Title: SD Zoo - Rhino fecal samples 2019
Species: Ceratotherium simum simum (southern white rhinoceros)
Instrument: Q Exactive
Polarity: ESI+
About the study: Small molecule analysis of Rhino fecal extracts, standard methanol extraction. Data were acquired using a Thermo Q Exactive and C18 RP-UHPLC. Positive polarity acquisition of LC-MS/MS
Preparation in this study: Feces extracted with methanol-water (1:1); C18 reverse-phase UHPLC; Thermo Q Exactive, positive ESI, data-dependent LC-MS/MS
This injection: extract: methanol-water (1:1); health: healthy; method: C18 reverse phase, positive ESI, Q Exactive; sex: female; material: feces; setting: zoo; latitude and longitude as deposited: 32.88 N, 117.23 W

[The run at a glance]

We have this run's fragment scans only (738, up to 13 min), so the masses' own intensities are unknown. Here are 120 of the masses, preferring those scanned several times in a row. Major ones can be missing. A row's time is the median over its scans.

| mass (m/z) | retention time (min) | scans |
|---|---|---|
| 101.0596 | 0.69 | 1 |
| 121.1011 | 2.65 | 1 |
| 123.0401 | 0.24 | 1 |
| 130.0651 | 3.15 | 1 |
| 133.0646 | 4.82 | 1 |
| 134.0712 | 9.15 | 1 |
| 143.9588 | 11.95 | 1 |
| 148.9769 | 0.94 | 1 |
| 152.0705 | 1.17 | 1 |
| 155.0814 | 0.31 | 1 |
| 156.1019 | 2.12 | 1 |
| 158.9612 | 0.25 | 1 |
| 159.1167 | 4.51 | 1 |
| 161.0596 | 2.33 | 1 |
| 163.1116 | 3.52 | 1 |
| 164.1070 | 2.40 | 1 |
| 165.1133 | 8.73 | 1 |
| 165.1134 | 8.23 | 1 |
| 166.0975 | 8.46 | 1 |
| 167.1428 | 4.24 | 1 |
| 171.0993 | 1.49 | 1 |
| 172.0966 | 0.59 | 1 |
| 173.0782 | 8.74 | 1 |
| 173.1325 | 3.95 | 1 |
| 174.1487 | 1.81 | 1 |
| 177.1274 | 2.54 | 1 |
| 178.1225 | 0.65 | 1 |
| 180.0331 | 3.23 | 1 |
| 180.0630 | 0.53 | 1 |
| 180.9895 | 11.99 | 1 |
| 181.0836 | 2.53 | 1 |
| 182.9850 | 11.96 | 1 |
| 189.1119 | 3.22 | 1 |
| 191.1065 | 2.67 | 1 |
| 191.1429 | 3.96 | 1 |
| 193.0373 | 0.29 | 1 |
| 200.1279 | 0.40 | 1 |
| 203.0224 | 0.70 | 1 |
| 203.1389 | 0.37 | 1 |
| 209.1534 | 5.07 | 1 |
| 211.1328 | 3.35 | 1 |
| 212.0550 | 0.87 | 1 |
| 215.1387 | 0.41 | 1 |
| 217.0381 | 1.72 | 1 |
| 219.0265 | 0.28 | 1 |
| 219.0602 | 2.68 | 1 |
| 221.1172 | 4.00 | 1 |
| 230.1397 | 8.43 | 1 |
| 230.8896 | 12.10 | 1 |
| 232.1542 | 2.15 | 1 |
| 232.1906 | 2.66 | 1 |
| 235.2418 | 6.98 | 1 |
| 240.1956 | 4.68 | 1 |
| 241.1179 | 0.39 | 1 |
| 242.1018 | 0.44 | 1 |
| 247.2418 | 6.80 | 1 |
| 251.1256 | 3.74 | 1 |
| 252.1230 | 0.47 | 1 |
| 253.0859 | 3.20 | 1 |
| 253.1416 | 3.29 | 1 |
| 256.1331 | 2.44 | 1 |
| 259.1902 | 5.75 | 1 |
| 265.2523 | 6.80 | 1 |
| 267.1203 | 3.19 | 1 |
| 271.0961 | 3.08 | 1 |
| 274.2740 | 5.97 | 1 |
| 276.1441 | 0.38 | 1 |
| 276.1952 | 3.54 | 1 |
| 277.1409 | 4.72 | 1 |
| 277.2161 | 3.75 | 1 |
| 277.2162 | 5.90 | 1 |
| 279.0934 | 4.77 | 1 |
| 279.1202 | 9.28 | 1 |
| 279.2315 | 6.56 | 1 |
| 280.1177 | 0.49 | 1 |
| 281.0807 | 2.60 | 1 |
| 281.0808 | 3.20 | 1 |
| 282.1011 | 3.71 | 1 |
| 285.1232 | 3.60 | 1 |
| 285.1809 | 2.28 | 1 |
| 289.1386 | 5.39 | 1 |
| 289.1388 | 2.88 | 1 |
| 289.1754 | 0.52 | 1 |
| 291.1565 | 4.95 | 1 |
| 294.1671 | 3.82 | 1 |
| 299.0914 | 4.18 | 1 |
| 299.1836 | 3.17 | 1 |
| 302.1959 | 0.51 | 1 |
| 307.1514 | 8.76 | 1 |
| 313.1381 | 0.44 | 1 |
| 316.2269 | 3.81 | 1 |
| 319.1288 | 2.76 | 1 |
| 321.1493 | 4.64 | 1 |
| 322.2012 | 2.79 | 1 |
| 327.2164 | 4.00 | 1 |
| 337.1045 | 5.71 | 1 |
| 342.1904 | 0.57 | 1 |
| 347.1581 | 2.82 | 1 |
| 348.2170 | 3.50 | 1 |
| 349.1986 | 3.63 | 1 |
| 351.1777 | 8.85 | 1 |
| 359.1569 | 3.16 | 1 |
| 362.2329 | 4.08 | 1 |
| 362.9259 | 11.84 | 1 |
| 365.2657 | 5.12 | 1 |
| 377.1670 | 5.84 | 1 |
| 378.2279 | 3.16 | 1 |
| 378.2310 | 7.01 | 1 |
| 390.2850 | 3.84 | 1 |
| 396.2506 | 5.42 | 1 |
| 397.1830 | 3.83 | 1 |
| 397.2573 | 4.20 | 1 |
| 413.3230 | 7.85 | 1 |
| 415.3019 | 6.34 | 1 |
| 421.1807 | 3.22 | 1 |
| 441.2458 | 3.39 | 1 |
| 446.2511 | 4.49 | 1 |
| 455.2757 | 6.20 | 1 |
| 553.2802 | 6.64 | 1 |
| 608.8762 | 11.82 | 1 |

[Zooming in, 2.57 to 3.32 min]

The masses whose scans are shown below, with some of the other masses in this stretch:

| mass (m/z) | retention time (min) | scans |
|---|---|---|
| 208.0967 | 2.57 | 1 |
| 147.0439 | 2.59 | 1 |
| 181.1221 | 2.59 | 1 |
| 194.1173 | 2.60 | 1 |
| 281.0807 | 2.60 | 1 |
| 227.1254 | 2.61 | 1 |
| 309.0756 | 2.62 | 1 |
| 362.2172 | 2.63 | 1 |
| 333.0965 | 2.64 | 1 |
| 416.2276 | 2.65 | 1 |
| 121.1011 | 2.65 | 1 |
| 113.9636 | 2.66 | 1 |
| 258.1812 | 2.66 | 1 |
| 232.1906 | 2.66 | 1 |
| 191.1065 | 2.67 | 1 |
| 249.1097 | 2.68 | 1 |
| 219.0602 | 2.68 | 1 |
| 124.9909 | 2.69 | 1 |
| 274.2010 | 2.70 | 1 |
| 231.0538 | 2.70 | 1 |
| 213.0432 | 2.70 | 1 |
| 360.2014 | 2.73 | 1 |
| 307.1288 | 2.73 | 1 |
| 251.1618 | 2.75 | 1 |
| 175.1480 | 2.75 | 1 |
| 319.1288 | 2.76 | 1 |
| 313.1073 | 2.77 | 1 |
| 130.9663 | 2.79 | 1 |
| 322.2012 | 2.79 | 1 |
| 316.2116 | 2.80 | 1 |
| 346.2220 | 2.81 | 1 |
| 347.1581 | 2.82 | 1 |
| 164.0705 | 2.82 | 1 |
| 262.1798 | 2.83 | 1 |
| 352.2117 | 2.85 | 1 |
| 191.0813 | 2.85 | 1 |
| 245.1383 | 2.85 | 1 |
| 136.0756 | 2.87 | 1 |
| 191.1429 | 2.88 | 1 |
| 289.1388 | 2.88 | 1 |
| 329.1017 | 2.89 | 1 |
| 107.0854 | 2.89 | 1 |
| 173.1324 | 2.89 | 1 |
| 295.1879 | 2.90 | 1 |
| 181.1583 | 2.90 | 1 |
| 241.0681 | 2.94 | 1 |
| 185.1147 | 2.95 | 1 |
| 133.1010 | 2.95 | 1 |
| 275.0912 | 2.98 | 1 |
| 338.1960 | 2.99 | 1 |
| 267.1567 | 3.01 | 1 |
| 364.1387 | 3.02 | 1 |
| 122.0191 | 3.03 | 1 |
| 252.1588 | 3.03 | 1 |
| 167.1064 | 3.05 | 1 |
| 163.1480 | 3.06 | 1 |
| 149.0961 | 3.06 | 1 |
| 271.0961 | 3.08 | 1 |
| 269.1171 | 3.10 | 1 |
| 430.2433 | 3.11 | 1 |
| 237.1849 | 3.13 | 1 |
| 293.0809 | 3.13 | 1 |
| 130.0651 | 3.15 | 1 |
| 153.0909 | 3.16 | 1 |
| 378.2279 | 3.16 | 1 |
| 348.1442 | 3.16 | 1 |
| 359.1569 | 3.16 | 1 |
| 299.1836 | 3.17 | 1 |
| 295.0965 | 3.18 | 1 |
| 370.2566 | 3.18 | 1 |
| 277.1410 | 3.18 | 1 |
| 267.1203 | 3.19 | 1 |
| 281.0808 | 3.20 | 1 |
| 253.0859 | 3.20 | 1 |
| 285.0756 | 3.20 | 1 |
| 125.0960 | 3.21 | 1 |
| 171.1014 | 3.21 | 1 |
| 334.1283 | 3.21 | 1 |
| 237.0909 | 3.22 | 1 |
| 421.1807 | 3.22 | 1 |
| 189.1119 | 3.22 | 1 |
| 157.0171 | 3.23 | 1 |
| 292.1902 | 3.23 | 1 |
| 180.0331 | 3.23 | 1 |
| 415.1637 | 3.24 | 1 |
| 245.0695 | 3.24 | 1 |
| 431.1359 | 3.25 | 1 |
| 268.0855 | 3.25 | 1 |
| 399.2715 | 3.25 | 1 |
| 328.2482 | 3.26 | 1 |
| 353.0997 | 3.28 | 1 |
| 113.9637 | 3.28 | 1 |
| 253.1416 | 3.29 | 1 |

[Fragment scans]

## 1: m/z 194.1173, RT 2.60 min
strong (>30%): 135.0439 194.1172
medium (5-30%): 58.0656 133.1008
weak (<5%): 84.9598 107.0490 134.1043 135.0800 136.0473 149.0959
Tentatively (4-carboxyphenyl)methyl-trimethylazanium, C[N+](C)(C)Cc1ccc(C(=O)O)cc1 (C11H16NO2, [M]+).
Peak assignments:
58.0656: C3H8N+
107.0490: C7H7O+ (loss of C4H9NO)
133.1008: C10H13+ (loss of CH3NO2)
135.0439: C8H7O2+ (loss of C3H9N)
135.0800: C9H11O+ (loss of C2H5NO)
149.0959: C10H13O+ (loss of CH3NO)
194.1172: precursor
Chance of each structure for C11H16NO2 [M]+:
0.54 (4-carboxyphenyl)methyl-trimethylazanium, C[N+](C)(C)Cc1ccc(C(=O)O)cc1
0.06 (3-carboxyphenyl)methyl-trimethylazanium, C[N+](C)(C)Cc1cccc(C(=O)O)c1
0.40 none of these

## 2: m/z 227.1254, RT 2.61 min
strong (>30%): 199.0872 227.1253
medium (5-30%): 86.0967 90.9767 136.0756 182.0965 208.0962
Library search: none. Formula: undetermined. Low-mass fragments fit 86.0967 C5H12N+.

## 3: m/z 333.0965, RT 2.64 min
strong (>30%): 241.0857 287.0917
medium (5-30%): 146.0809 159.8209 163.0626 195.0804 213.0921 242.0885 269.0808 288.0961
Composition C17H17O7+; not identified further. This scan alone may not settle the call.
Peak assignments:
195.0804: C14H11O+
241.0857: C15H13O3+ (loss of C2H4O4)
269.0808: C16H13O4+ (loss of CH2O2 + H2O)
287.0917: C16H15O5+ (loss of CH2O2)

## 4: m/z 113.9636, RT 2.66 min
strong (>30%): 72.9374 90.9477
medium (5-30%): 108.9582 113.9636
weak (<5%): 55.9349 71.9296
Likely iron adduct ion: FeC2H4NO+.

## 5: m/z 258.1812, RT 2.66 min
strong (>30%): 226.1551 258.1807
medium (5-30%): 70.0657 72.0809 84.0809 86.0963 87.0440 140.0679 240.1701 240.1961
Ion formula probably C12H24N3O3+. This scan alone may not settle the call.
Peak assignments:
70.0657: C4H8N+
72.0809: C4H10N+
84.0809: C5H10N+
86.0963: C5H12N+
87.0440: C4H7O2+
226.1551: C11H20N3O2+ (loss of CH4O)
240.1701: C12H22N3O2+ (loss of H2O)
258.1807: precursor

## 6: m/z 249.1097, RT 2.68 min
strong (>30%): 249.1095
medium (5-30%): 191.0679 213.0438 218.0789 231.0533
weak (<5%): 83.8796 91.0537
Ion formula probably C12H18NaO4+. Another ion of the same compound would help confirm this.

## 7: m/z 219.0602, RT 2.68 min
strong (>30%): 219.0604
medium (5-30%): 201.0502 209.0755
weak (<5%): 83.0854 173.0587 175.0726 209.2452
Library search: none. Formula: undetermined. Mass differences fit H2O to 201.0502.

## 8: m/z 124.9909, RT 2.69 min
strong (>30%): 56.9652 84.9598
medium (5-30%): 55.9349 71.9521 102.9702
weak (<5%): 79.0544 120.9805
Likely inorganic or metal-containing ion.

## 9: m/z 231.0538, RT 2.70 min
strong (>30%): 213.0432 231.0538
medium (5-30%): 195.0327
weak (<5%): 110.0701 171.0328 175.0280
Likely metal adduct ion.

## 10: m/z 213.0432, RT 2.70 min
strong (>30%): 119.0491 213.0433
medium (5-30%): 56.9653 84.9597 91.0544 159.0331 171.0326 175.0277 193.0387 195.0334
Likely calcium adduct ion: CaC8H13O4+. This scan alone may not settle the call.

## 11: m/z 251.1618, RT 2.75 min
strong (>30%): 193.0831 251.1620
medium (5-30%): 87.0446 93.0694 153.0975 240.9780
Ion formula probably C13H24NaO3+.
Peak assignments:
87.0446: C4H7O2+
93.0694: C7H9+
193.0831: C9H14NaO3+ (loss of C4H10)
251.1620: precursor

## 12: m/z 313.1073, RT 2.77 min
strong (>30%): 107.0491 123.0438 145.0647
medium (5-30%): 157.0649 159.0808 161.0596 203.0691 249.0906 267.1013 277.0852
C18H17O5+; most likely C18H16O5 as [M+H]+. No structure assigned.
Peak assignments:
107.0491: C7H7O+
123.0438: C7H7O2+
145.0647: C10H9O+
157.0649: C11H9O+
159.0808: C11H11O+
161.0596: C10H9O2+
249.0906: C17H13O2+ (loss of CH2O2 + H2O)
267.1013: C17H15O3+ (loss of CH2O2)
277.0852: C18H13O3+ (loss of 2 H2O)

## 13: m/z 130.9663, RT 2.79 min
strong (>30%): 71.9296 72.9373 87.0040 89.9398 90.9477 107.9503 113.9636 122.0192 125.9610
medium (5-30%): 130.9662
Likely iron adduct ion: FeC2H5NO2+.

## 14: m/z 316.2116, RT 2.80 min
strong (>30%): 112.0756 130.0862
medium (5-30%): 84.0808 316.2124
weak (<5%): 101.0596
C16H30NO5+; most likely C16H29NO5 as [M+H]+. No structure assigned.
Peak assignments:
84.0808: C5H10N+
101.0596: C5H9O2+
112.0756: C6H10NO+
130.0862: C6H12NO2+
316.2124: precursor

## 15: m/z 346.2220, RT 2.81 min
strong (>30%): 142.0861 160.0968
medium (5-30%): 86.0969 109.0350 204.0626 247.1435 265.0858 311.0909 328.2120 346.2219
Ion formula probably C17H32NO6+. Another ion of the same compound would help confirm this.
Peak assignments:
86.0969: C5H12N+
142.0861: C7H12NO2+
160.0968: C7H14NO3+
328.2120: C17H30NO5+ (loss of H2O)
346.2219: precursor

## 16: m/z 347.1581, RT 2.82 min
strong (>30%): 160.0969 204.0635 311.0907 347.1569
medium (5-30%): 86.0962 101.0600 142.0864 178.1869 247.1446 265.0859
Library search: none. Formula: undetermined. Low-mass fragments fit 160.0969 C7H14NO3+, 142.0864 C7H12NO2+, 101.0600 C5H9O2+, 86.0962 C5H12N+.

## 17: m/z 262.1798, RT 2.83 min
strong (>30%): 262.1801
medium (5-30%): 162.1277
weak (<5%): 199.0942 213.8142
C16H24NO2+; most likely C16H23NO2 as [M+H]+. No structure assigned.
Peak assignments:
162.1277: C11H16N+
262.1801: precursor

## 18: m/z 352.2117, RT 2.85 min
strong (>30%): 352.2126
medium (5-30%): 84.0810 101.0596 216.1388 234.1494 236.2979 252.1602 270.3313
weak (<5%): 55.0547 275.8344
Ion formula probably C19H30NO5+.
Peak assignments:
55.0547: C4H7+
84.0810: C5H10N+
101.0596: C5H9O2+
216.1388: C14H18NO+
234.1494: C14H20NO2+
252.1602: C14H22NO3+
352.2126: precursor

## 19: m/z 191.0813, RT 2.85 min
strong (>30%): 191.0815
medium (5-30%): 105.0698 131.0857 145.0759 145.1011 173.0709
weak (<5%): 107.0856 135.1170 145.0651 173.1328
Composition C10H11N2O2+; not identified further.

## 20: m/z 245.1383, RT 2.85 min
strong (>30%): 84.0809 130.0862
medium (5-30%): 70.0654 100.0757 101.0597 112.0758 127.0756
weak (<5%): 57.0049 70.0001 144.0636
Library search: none. Formula: undetermined. Low-mass fragments fit 127.0756 C7H11O2+, 112.0758 C6H10NO+, 101.0597 C5H9O2+, 100.0757 C5H10NO+, 84.0809 C5H10N+, 70.0654 C4H8N+. Commonly read as 84.0809 (lysine or pipecolate immonium), though other structures fit.

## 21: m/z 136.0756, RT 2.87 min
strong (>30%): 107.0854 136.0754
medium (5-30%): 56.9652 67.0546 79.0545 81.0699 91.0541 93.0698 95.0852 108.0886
Composition C8H10NO+; not identified further.

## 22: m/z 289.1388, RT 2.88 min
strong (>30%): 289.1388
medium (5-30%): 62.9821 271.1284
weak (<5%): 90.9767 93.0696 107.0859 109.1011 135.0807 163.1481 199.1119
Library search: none. Formula: undetermined. Mass differences fit H2O to 271.1284. Low-mass fragments fit 163.1481 C12H19+, 135.0807 C9H11O+, 109.1011 C8H13+, 107.0859 C8H11+, 93.0696 C7H9+.

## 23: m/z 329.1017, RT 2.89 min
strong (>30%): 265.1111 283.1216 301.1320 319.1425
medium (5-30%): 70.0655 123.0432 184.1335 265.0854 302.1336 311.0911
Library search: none. Formula: undetermined. Mass differences fit H2O to 311.0911, CH2O2 + H2O to 265.0854. Low-mass fragments fit 70.0655 C4H8N+. Commonly read as 70.0655 (proline immonium), though other structures fit.

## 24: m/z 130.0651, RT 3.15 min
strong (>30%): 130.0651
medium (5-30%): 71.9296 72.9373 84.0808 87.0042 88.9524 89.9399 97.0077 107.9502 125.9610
Ion formula probably C9H8N+. Some main peaks are unassigned, so the spectrum may be mixed.

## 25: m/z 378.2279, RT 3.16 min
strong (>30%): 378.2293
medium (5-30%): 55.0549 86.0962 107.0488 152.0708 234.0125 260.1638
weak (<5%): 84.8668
Ion formula probably C21H32NO5+. This scan alone may not settle the call.
Peak assignments:
55.0549: C4H7+
86.0962: C5H12N+
107.0488: C7H7O+
152.0708: C8H10NO2+
260.1638: C16H22NO2+
378.2293: precursor

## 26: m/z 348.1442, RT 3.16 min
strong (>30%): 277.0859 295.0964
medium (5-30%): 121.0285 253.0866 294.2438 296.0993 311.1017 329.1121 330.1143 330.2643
C18H22NO6+; most likely C18H18O6 as [M+NH4]+. No structure assigned.
Peak assignments:
121.0285: C7H5O2+
253.0866: C16H13O3+
277.0859: C18H13O3+
295.0964: C18H15O4+ (loss of 2 H2O + NH3)
Chance of each structure for C18H18O6 [M+NH4]+:
0.12 O=C(O)CCc1ccc(O)c(-c2cc(CCC(=O)O)ccc2O)c1
0.88 none of these

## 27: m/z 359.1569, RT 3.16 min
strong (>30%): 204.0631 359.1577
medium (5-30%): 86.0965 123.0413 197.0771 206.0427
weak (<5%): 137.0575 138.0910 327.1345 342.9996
Ion formula probably C17H24N2NaO5+. This scan alone may not settle the call.
Peak assignments:
86.0965: C5H12N+
123.0413: C5H8NaO2+
137.0575: C6H10NaO2+
138.0910: C8H12NO+
204.0631: C9H11NNaO3+
206.0427: C8H9NNaO4+
359.1577: precursor

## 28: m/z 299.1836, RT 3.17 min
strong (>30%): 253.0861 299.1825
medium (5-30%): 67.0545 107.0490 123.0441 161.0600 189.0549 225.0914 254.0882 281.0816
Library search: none. Formula: undetermined. Low-mass fragments fit 123.0441 C7H7O2+, 107.0490 C7H7O+, 67.0545 C5H7+.

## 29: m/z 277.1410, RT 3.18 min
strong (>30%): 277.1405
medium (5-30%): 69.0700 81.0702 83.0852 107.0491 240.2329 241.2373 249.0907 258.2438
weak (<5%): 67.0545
Ion formula probably C14H22NaO4+. Another ion of the same compound would help confirm this.

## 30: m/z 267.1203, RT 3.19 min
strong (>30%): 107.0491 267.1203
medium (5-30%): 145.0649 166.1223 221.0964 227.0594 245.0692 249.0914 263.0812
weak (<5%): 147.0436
Ion formula probably C12H20NaO5+. Another ion of the same compound would help confirm this.

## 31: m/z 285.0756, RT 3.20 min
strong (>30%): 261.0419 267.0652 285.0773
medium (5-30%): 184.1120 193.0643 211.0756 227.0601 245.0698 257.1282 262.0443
Composition C16H13O5+; not identified further. This scan alone may not settle the call.

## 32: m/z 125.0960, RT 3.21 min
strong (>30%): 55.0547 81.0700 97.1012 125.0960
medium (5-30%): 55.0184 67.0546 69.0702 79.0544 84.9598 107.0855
C8H13O+; most likely C8H12O as [M+H]+. No structure assigned.
Peak assignments:
55.0184: C3H3O+ (loss of C5H10)
55.0547: C4H7+ (loss of C4H6O)
67.0546: C5H7+ (loss of C3H6O)
69.0702: C5H9+ (loss of C3H4O)
79.0544: C6H7+ (loss of C2H6O)
81.0700: C6H9+ (loss of C2H4O)
97.1012: C7H13+ (loss of CO)
107.0855: C8H11+ (loss of H2O)
125.0960: precursor

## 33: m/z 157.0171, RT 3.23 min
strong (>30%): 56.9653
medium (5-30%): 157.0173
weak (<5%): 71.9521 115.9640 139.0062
Likely inorganic or metal-containing ion.

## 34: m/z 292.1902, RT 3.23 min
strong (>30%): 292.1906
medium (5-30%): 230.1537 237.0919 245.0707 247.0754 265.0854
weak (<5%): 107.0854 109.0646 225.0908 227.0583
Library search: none. Formula: undetermined. Low-mass fragments fit 109.0646 C7H9O+, 107.0854 C8H11+.

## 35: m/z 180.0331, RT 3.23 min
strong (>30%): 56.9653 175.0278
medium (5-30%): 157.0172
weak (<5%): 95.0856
Likely calcium adduct ion: CaC7H10NO2+.

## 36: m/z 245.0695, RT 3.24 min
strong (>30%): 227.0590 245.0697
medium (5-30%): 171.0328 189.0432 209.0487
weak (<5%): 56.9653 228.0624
Likely metal adduct ion.

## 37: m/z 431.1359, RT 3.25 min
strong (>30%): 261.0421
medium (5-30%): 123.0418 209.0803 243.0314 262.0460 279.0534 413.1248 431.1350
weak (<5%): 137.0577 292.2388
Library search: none. Formula: undetermined. Mass differences fit H2O to 413.1248.

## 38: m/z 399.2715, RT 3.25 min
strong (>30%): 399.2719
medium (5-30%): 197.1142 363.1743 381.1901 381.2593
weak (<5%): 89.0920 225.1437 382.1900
Composition C20H40NaO6+; not identified further. This scan alone may not settle the call.

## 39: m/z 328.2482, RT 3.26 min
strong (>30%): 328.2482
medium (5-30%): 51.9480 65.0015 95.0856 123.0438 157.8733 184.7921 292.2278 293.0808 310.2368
Ion formula probably C18H34NO4+.
Peak assignments:
65.0015: C4HO+
95.0856: C7H11+
123.0438: C7H7O2+
292.2278: C18H30NO2+ (loss of 2 H2O)
310.2368: C18H32NO3+ (loss of H2O)
328.2482: precursor
Chance of each structure:
0.11 curvularide B, CCC(O)CC(C)C1OC1(C)C=CC(=O)NC(CO)C(C)CC as [M+H]+
0.05 CC1CCC(C(C)CCC(O)C2OC(C)(C)OC2C(N)=O)CC1 as [M+H]+
0.04 Broussonetine C, O=C(CCCO)CCCCCCCCCC1NC(CO)C(O)C1O as [M+H-H2O]+
0.80 none of these

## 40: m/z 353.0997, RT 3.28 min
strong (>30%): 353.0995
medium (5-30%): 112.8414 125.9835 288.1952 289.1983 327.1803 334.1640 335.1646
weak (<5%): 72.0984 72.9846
Ion formula probably C18H18NaO6+. Another ion of the same compound would help confirm this.

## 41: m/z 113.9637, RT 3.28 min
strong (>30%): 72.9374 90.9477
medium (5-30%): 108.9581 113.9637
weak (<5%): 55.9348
Likely iron adduct ion: FeC2H4NO+.

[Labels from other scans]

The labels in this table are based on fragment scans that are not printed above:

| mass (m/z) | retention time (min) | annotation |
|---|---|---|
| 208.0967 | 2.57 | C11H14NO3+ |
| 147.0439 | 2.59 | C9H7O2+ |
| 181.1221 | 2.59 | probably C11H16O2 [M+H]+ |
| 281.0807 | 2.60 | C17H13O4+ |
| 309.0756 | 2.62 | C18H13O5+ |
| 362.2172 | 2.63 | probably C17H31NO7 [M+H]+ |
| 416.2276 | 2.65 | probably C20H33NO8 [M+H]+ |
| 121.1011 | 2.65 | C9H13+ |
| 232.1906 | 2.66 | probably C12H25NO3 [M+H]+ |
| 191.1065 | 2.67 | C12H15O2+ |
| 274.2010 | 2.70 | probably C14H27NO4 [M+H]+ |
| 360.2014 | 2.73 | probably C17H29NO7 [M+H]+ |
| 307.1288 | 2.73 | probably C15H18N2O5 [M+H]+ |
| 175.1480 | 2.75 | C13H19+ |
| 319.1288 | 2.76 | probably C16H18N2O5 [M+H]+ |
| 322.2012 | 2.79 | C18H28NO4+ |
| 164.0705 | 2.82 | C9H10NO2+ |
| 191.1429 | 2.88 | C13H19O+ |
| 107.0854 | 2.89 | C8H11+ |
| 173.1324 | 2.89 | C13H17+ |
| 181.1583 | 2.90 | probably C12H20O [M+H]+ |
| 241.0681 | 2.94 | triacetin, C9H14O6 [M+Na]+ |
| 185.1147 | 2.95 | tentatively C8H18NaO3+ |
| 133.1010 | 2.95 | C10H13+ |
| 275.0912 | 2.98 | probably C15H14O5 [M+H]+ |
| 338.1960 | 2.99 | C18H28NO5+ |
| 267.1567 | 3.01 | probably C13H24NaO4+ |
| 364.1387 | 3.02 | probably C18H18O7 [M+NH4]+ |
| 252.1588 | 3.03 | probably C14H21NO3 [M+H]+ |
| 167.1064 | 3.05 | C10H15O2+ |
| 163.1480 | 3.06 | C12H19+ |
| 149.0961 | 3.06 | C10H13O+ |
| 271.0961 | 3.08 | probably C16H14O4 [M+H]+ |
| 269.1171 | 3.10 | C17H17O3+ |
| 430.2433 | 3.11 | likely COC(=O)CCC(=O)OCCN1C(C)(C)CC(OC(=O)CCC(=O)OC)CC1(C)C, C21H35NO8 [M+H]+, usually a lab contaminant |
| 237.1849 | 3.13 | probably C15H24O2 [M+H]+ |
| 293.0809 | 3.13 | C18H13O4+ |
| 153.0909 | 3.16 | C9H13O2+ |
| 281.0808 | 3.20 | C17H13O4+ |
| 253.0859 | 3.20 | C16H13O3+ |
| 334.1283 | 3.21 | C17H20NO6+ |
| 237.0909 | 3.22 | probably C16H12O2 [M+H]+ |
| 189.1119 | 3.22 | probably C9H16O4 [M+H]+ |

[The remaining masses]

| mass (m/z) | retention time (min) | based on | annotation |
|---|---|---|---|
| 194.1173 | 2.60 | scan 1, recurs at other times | tentatively (4-carboxyphenyl)methyl-trimethylazanium, C11H16NO2 [M]+, usually a lab contaminant (perhaps background, or a peak's tail) |
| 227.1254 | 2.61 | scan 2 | unassigned |
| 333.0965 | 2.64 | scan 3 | probably C17H17O7+ |
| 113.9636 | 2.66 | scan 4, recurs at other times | probably an iron adduct ion (perhaps background, or a peak's tail) |
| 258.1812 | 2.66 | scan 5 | tentatively C12H24N3O3+ |
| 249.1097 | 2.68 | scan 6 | tentatively C12H18NaO4+ |
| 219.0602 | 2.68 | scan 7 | unassigned |
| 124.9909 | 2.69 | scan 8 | probably an inorganic or metal-containing ion |
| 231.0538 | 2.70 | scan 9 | probably a metal adduct ion |
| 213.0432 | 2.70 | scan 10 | probably a calcium adduct ion |
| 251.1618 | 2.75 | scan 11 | tentatively C13H24NaO3+ |
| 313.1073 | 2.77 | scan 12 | probably C18H16O5 [M+H]+ |
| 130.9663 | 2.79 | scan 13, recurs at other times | probably an iron adduct ion (perhaps background, or a peak's tail) |
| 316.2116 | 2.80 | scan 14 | probably C16H29NO5 [M+H]+ |
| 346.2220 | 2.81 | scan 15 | tentatively C17H32NO6+ |
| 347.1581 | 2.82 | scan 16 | unassigned |
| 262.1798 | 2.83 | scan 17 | probably C16H23NO2 [M+H]+ |
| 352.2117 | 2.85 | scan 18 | tentatively C19H30NO5+ |
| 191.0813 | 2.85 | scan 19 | probably C10H11N2O2+ |
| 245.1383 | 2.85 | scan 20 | unassigned |
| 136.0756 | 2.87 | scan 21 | probably C8H10NO+ |
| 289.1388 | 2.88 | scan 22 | unassigned |
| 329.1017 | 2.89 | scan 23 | unassigned |
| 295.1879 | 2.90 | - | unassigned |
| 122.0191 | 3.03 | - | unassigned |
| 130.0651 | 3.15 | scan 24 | tentatively C9H8N+ (the spectrum may be mixed) |
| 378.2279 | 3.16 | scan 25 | tentatively C21H32NO5+ |
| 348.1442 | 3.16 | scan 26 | probably C18H18O6 [M+NH4]+ |
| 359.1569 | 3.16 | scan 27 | tentatively C17H24N2NaO5+ |
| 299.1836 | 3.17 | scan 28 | unassigned |
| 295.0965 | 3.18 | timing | probably [M+H-2H2O]+ of the molecule that gives 348.1442 (C18H18O6) |
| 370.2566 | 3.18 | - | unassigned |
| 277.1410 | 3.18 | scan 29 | tentatively C14H22NaO4+ |
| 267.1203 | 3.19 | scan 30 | tentatively C12H20NaO5+ |
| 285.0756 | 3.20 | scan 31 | probably C16H13O5+ |
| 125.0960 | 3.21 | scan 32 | probably C8H12O [M+H]+ |
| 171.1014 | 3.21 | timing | probably [M+H-H2O]+ of the molecule that gives 189.1119 (C9H16O4) |
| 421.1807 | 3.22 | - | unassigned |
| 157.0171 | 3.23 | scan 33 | probably an inorganic or metal-containing ion |
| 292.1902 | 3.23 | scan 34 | unassigned |
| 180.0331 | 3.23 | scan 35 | probably a calcium adduct ion |
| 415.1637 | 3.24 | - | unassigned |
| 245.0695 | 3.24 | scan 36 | probably a metal adduct ion |
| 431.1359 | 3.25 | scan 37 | unassigned |
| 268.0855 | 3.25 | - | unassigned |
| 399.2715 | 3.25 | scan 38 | probably C20H40NaO6+ |
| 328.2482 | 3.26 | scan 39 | tentatively C18H34NO4+ |
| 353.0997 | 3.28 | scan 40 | tentatively C18H18NaO6+ |
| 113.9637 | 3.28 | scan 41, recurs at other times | probably an iron adduct ion (perhaps background, or a peak's tail) |
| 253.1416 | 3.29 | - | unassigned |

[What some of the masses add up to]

- At 3.16 min, 2 masses probably come from one molecule, C18H18O6: 348.1442 [M+NH4]+ and 295.0965 [M+H-2H2O]+.
- At 3.22 min, 2 masses probably come from one molecule, C9H16O4: 189.1119 [M+H]+ and 171.1014 [M+H-H2O]+.